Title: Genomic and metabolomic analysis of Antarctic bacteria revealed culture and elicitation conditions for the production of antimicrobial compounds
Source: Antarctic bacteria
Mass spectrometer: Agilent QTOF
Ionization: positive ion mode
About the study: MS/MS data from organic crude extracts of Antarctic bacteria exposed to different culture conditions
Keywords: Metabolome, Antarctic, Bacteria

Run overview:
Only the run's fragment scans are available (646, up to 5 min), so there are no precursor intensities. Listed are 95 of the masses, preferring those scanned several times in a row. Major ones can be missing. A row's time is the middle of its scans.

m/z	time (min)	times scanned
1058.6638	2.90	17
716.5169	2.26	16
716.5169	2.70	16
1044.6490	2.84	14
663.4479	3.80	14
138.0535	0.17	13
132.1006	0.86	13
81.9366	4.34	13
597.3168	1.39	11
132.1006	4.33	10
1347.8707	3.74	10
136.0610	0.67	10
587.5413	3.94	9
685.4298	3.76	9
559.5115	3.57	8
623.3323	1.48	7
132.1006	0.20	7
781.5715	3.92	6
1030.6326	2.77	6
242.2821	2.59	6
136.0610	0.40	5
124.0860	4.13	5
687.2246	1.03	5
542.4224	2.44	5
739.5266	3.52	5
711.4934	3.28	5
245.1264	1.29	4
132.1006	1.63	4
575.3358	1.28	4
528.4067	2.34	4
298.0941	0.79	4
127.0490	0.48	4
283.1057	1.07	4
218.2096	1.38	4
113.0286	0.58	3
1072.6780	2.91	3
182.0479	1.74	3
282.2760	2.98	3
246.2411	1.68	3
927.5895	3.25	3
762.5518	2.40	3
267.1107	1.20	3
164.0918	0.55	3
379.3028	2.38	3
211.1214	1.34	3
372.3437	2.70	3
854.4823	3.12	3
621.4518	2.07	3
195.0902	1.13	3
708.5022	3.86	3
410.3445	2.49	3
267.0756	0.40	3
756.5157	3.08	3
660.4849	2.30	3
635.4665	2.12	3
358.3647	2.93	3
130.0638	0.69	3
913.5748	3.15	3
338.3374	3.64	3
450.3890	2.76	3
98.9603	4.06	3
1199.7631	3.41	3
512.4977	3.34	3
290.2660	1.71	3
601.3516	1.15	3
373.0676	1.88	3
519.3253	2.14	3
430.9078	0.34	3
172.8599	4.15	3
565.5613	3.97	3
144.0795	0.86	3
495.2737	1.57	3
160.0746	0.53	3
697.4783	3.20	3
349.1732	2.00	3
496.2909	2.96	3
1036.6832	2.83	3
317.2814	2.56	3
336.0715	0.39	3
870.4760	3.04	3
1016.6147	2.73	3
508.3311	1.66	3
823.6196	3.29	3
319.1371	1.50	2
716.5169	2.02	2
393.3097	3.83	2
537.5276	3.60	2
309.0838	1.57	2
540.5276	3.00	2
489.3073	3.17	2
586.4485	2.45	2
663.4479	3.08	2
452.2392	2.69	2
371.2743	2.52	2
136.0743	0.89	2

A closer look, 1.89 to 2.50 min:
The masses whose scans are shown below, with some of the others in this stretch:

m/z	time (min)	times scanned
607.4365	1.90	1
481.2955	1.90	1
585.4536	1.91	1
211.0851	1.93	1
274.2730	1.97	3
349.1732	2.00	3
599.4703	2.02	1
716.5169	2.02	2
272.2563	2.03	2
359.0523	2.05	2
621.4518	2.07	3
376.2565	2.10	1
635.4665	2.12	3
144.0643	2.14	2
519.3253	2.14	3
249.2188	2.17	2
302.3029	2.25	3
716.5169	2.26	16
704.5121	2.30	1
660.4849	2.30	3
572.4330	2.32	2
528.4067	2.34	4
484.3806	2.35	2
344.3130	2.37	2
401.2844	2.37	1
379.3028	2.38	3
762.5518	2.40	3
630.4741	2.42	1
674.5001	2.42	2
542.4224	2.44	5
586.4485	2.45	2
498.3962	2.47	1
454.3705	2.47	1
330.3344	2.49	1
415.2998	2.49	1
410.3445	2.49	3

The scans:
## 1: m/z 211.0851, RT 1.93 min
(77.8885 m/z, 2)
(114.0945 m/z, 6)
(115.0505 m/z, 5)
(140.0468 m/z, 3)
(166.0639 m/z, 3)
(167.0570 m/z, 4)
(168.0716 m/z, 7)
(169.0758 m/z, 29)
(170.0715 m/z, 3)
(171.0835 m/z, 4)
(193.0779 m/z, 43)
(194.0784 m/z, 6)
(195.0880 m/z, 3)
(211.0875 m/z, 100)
The ion is C13H11N2O+. This scan alone may not settle the call.

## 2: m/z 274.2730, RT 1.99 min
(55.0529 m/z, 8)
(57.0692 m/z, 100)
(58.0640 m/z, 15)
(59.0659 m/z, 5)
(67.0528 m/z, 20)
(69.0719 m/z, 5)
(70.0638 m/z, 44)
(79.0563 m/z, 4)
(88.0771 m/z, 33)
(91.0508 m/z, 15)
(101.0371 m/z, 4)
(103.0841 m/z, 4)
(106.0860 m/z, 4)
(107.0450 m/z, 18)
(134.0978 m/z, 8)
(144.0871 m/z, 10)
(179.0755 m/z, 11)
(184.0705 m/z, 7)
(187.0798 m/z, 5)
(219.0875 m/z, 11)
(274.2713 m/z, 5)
Tentatively Lauryldiethanolamine, CCCCCCCCCCCCN(CCO)CCO or a related isomer (C16H35NO2, [M+H]+). This scan alone may not settle the call. (p = 0.54).
Peak assignments: 55.0529 C4H7+; 57.0692 C4H9+; 58.0640 C3H8N+; 67.0528 C5H7+; 70.0638 C4H8N+; 106.0860 C4H12NO2+; 274.2713 precursor

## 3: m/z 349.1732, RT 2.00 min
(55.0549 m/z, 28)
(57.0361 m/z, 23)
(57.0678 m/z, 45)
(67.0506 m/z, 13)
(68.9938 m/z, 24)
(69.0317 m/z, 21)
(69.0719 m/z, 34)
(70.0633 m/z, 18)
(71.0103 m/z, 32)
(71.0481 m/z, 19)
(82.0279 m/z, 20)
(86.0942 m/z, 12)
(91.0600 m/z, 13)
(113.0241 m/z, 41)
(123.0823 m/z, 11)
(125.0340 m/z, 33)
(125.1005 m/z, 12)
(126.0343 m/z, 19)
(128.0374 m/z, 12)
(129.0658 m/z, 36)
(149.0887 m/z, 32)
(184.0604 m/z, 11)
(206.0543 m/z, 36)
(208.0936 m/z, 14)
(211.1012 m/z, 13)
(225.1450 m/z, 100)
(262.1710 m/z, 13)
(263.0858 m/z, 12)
By mass alone: 113.0241 C5H5O3+, 70.0633 C4H8N+, 55.0549 C4H7+. Possible markers: 70.0633 (proline immonium).

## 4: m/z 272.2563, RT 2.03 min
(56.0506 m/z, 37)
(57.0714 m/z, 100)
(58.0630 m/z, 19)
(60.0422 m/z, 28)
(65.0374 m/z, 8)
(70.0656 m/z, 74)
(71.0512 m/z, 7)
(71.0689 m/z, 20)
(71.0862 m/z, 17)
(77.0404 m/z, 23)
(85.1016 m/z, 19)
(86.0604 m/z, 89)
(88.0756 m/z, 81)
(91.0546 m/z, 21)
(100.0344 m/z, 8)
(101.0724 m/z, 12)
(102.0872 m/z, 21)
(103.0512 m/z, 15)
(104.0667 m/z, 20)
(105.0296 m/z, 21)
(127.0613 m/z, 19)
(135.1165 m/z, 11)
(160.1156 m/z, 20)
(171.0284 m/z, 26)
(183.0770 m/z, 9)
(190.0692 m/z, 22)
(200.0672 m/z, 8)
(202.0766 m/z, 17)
Ion C16H34NO2+, likely [M+H]+ of C16H33NO2; structure open.

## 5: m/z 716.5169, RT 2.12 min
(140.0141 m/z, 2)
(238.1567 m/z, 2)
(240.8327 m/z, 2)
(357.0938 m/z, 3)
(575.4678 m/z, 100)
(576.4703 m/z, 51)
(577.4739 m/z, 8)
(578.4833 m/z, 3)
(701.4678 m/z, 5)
Ion C39H75NO8P+, likely [M+H]+ of C39H74NO8P; structure open. (p = 0.92). Likely class: Glycerophospholipids. This scan alone may not settle the call.
Peak assignments: 575.4678 C36H63O5+; 576.4703 C32H67NO5P+

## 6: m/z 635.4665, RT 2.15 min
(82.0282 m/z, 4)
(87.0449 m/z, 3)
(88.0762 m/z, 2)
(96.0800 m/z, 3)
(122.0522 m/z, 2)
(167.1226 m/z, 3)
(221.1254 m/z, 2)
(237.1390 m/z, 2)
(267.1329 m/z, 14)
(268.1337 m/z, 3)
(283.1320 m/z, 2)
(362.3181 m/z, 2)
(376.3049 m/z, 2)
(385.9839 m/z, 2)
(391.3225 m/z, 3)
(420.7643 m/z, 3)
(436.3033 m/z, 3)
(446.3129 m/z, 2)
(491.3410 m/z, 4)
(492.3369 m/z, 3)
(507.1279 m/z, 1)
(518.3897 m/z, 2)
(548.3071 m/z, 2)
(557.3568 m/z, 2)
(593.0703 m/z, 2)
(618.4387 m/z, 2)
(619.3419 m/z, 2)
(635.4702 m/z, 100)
Precursor loses NH3 to 618.4387. By mass alone: 88.0762 C4H10NO+, 87.0449 C4H7O2+.

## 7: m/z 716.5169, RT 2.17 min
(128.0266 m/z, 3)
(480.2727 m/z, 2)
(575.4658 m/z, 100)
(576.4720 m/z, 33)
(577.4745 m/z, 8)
The ion is C39H75NO8P+. (p = 0.97). Likely class: Glycerophospholipids. This scan alone may not settle the call.
Peak assignments: 575.4658 C36H63O5+

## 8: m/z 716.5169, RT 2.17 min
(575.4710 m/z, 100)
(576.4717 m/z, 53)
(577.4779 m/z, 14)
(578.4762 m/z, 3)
The ion is C39H75NO8P+. This scan alone may not settle the call.

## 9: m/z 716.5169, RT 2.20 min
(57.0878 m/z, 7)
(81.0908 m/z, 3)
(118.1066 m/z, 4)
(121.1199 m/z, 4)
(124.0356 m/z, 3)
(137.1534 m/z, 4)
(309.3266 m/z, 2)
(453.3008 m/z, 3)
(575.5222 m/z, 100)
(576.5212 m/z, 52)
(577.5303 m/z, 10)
The ion is C39H75NO8P+. This scan alone may not settle the call.

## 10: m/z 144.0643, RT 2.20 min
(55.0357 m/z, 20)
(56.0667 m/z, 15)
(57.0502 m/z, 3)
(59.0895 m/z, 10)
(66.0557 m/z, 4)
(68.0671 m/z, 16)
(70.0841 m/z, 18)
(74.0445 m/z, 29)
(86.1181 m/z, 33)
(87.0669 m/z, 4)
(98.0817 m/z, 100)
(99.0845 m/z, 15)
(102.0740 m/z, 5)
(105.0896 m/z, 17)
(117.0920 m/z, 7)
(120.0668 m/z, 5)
The ion is C6H10NO3+. This scan alone may not settle the call. Some main peaks are unassigned, so the spectrum may be mixed.

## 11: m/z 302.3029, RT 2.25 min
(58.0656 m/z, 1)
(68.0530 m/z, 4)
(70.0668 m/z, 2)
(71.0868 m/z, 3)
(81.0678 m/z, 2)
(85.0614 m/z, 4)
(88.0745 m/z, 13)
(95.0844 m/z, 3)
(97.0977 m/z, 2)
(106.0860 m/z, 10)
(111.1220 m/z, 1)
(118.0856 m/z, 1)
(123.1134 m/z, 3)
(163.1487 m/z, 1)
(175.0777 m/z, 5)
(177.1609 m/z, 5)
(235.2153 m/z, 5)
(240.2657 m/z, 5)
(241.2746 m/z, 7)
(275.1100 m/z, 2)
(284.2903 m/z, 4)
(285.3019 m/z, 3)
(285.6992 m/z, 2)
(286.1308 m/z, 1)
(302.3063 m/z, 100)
The ion is C18H40NO2+. (p = 0.92).
Peak assignments: 58.0656 C3H8N+; 71.0868 C5H11+; 88.0745 C4H10NO+; 95.0844 C7H11+; 106.0860 C4H12NO2+; 118.0856 C5H12NO2+; 163.1487 C12H19+; 240.2657 C16H34N+ loss of C2H6O2; 302.3063 precursor

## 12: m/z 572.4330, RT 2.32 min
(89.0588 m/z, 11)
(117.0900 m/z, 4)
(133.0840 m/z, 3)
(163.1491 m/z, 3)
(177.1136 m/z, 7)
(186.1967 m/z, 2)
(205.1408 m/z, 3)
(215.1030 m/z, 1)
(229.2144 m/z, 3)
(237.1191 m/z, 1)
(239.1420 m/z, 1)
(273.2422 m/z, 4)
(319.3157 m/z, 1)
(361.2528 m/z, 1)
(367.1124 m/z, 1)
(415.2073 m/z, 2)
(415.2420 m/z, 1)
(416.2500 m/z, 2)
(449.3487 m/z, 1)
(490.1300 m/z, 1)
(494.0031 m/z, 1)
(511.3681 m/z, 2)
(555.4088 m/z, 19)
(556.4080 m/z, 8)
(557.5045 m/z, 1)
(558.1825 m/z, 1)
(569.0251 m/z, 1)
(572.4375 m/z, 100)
The ion is C28H62NO10+. (p = 0.97). Likely class: Organooxygen compounds.
Peak assignments: 89.0588 C4H9O2+; 117.0900 C6H13O2+; 133.0840 C6H13O3+; 163.1491 C12H19+; 205.1408 C10H21O4+; 229.2144 C14H29O2+; 239.1420 C17H19O+; 273.2422 C16H33O3+; 416.2500 C17H38NO10+; 555.4088 C28H59O10+ loss of NH3; 556.4080 C27H58NO10+ loss of CH4; 572.4375 precursor

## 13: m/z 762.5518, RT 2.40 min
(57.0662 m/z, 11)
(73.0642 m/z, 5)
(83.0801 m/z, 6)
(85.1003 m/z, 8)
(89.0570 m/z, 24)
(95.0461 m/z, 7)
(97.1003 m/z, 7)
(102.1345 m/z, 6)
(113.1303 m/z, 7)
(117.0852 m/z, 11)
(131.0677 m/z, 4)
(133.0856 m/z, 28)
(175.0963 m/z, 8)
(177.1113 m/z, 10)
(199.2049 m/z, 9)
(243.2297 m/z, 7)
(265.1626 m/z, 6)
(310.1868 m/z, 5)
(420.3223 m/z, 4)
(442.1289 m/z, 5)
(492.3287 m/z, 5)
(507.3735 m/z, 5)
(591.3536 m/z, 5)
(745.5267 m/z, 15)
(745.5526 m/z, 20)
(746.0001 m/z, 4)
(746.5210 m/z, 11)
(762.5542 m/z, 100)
Tentative composition C37H80NO14+. This scan alone may not settle the call.

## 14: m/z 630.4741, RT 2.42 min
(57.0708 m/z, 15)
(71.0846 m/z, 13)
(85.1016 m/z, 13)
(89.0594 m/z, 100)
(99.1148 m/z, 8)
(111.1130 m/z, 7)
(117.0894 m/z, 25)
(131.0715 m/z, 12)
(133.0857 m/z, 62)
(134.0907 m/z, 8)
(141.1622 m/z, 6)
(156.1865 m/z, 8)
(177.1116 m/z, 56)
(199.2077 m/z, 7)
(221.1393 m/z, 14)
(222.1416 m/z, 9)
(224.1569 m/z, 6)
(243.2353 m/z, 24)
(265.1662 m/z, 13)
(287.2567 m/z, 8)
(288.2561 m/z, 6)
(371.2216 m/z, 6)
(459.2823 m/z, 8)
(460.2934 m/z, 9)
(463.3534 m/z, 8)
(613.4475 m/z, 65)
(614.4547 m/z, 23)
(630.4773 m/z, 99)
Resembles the [M+NH4]+ spectrum of Polidocanol (CCCCCCCCCCCCOCCOCCOCCOCCOCCOCCOCCOCCOCCO, m/z 600.4681); the precursor differs by +CH2O. Formula C31H64O11, [M+NH4]+. The link is tentative.
Peak assignments: 57.0708 C4H9+; 71.0846 C5H11+; 85.1016 C6H13+; 89.0594 C4H9O2+; 117.0894 C6H13O2+; 133.0857 C6H13O3+; 177.1116 C8H17O4+; 221.1393 C10H21O5+; 287.2567 C17H35O3+; 613.4475 C31H65O11+ loss of NH3; 630.4773 precursor

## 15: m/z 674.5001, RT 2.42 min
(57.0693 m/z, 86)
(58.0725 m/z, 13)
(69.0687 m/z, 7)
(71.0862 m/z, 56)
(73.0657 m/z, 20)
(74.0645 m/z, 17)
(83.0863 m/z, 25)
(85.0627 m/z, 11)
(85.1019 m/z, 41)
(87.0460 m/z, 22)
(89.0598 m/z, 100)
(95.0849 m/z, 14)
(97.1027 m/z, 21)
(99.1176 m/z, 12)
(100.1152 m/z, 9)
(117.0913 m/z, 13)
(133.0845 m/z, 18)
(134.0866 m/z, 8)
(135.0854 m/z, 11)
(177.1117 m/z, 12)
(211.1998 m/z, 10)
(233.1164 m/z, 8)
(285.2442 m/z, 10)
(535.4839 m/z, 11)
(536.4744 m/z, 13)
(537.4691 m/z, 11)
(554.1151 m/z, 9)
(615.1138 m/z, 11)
Tentatively CCCCCCCCCCCOCCOCCOCCOCCOCCOCCOCCOCCOCCOCCOCCO or a related isomer (C33H68O12, [M+NH4]+). (p = 0.60). Likely class: Organooxygen compounds.
Peak assignments: 57.0693 C4H9+; 69.0687 C5H9+; 71.0862 C5H11+; 73.0657 C4H9O+; 83.0863 C6H11+; 85.1019 C6H13+; 89.0598 C4H9O2+; 95.0849 C7H11+; 99.1176 C7H15+; 117.0913 C6H13O2+; 133.0845 C6H13O3+; 177.1117 C8H17O4+; 233.1164 C14H17O3+

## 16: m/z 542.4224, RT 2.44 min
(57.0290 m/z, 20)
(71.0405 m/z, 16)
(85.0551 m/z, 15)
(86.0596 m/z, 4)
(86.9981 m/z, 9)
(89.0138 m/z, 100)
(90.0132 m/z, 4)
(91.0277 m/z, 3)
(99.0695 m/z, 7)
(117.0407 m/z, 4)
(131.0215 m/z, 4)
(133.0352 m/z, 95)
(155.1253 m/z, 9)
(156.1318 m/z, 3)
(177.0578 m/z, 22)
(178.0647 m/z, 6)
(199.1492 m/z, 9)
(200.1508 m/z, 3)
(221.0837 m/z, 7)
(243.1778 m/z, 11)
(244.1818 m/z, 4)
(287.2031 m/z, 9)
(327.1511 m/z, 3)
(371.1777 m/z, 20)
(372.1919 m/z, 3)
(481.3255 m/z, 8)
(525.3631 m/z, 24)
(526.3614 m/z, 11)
The ion is C27H60NO9+. This scan alone may not settle the call. Some main peaks are unassigned, so the spectrum may be mixed.

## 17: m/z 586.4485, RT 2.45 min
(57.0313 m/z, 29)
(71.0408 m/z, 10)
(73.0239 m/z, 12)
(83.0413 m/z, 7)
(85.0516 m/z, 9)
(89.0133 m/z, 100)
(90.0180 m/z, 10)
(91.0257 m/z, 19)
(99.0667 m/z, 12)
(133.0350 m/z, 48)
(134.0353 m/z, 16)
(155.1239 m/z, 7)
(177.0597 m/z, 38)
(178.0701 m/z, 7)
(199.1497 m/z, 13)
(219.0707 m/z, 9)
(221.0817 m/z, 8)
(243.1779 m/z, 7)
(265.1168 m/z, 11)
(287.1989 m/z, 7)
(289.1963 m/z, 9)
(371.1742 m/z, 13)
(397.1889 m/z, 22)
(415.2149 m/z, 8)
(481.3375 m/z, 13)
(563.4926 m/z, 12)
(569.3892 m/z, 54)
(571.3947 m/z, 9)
Tentative composition C29H64NO10+. This scan alone may not settle the call. Some main peaks are unassigned, so the spectrum may be mixed.

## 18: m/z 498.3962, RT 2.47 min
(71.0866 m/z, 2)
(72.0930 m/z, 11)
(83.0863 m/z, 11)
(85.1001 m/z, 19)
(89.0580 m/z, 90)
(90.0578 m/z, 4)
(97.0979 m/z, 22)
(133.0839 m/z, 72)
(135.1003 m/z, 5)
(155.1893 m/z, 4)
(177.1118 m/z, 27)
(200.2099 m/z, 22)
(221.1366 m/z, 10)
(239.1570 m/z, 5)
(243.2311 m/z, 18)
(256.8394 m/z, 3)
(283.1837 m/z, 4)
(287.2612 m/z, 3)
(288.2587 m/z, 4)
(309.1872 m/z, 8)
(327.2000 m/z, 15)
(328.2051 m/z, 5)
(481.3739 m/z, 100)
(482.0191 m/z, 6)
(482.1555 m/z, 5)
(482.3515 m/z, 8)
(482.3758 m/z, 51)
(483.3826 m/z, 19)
By mass alone: 89.0580 C4H9O2+, 85.1001 C6H13+, 83.0863 C6H11+. Possible markers: 89.0580 (polyethylene glycol unit).

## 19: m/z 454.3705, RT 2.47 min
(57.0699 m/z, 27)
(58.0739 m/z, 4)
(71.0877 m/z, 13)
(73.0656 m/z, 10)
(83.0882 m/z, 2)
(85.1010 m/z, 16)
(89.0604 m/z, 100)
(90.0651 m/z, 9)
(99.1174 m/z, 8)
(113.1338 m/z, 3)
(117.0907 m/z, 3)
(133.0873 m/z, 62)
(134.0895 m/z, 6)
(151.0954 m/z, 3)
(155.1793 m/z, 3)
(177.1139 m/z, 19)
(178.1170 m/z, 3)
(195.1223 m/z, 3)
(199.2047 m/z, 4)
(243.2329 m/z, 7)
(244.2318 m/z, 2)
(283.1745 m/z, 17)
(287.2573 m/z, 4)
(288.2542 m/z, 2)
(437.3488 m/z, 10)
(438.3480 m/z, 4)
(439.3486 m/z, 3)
The ion is C23H52NO7+. (p = 1.00). Likely class: Organooxygen compounds.
Peak assignments: 57.0699 C4H9+; 73.0656 C4H9O+; 85.1010 C6H13+; 89.0604 C4H9O2+; 99.1174 C7H15+; 243.2329 C15H31O2+; 283.1745 C12H27O7+; 437.3488 C23H49O7+ loss of NH3

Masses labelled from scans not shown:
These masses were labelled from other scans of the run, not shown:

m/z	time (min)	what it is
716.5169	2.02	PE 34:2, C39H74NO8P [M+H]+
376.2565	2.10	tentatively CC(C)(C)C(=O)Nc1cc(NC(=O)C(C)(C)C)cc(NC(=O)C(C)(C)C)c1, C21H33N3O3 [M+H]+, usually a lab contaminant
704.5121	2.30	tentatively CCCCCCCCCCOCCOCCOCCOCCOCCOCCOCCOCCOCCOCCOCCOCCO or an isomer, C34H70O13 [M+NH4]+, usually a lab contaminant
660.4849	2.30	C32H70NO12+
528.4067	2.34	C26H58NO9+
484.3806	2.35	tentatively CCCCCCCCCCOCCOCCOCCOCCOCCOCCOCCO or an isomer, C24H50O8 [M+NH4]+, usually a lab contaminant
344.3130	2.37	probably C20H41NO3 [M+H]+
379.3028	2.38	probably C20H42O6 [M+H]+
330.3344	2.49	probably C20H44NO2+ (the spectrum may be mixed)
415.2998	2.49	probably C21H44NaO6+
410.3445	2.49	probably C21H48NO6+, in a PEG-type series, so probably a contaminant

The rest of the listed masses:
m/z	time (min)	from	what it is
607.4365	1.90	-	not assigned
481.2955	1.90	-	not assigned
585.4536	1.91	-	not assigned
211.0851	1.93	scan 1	probably C13H11N2O+
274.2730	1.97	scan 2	tentatively Lauryldiethanolamine or an isomer, C16H35NO2 [M+H]+, usually a lab contaminant
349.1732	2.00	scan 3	not assigned
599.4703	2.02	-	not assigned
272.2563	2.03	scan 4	probably C16H33NO2 [M+H]+
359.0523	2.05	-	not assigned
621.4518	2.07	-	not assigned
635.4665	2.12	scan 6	not assigned
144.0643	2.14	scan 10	probably C6H10NO3+ (the spectrum may be mixed)
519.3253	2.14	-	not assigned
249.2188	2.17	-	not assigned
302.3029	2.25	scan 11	C18H40NO2+
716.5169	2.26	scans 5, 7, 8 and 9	probably C39H74NO8P [M+H]+
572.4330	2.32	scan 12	C28H62NO10+
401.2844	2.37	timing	probably [M+Na]+ of the molecule that gives 379.3028 (C20H42O6)
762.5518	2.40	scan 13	tentatively C37H80NO14+
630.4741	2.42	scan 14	probably C31H64O11 [M+NH4]+, in a PEG-type series, so probably a contaminant
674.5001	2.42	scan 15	tentatively CCCCCCCCCCCOCCOCCOCCOCCOCCOCCOCCOCCOCCOCCOCCO or an isomer, C33H68O12 [M+NH4]+, usually a lab contaminant
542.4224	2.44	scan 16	probably C27H60NO9+ (the spectrum may be mixed), in a PEG-type series, so probably a contaminant
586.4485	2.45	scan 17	tentatively C29H64NO10+ (the spectrum may be mixed), in a PEG-type series, so probably a contaminant
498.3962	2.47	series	likely a PEG-type polymer or detergent, one of a series 44.026 Da apart in neutral mass
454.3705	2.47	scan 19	C23H52NO7+, in a PEG-type series, so probably a contaminant

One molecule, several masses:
- At 2.38 min, 2 masses probably come from one molecule, C20H42O6: 379.3028 [M+H]+ and 401.2844 [M+Na]+.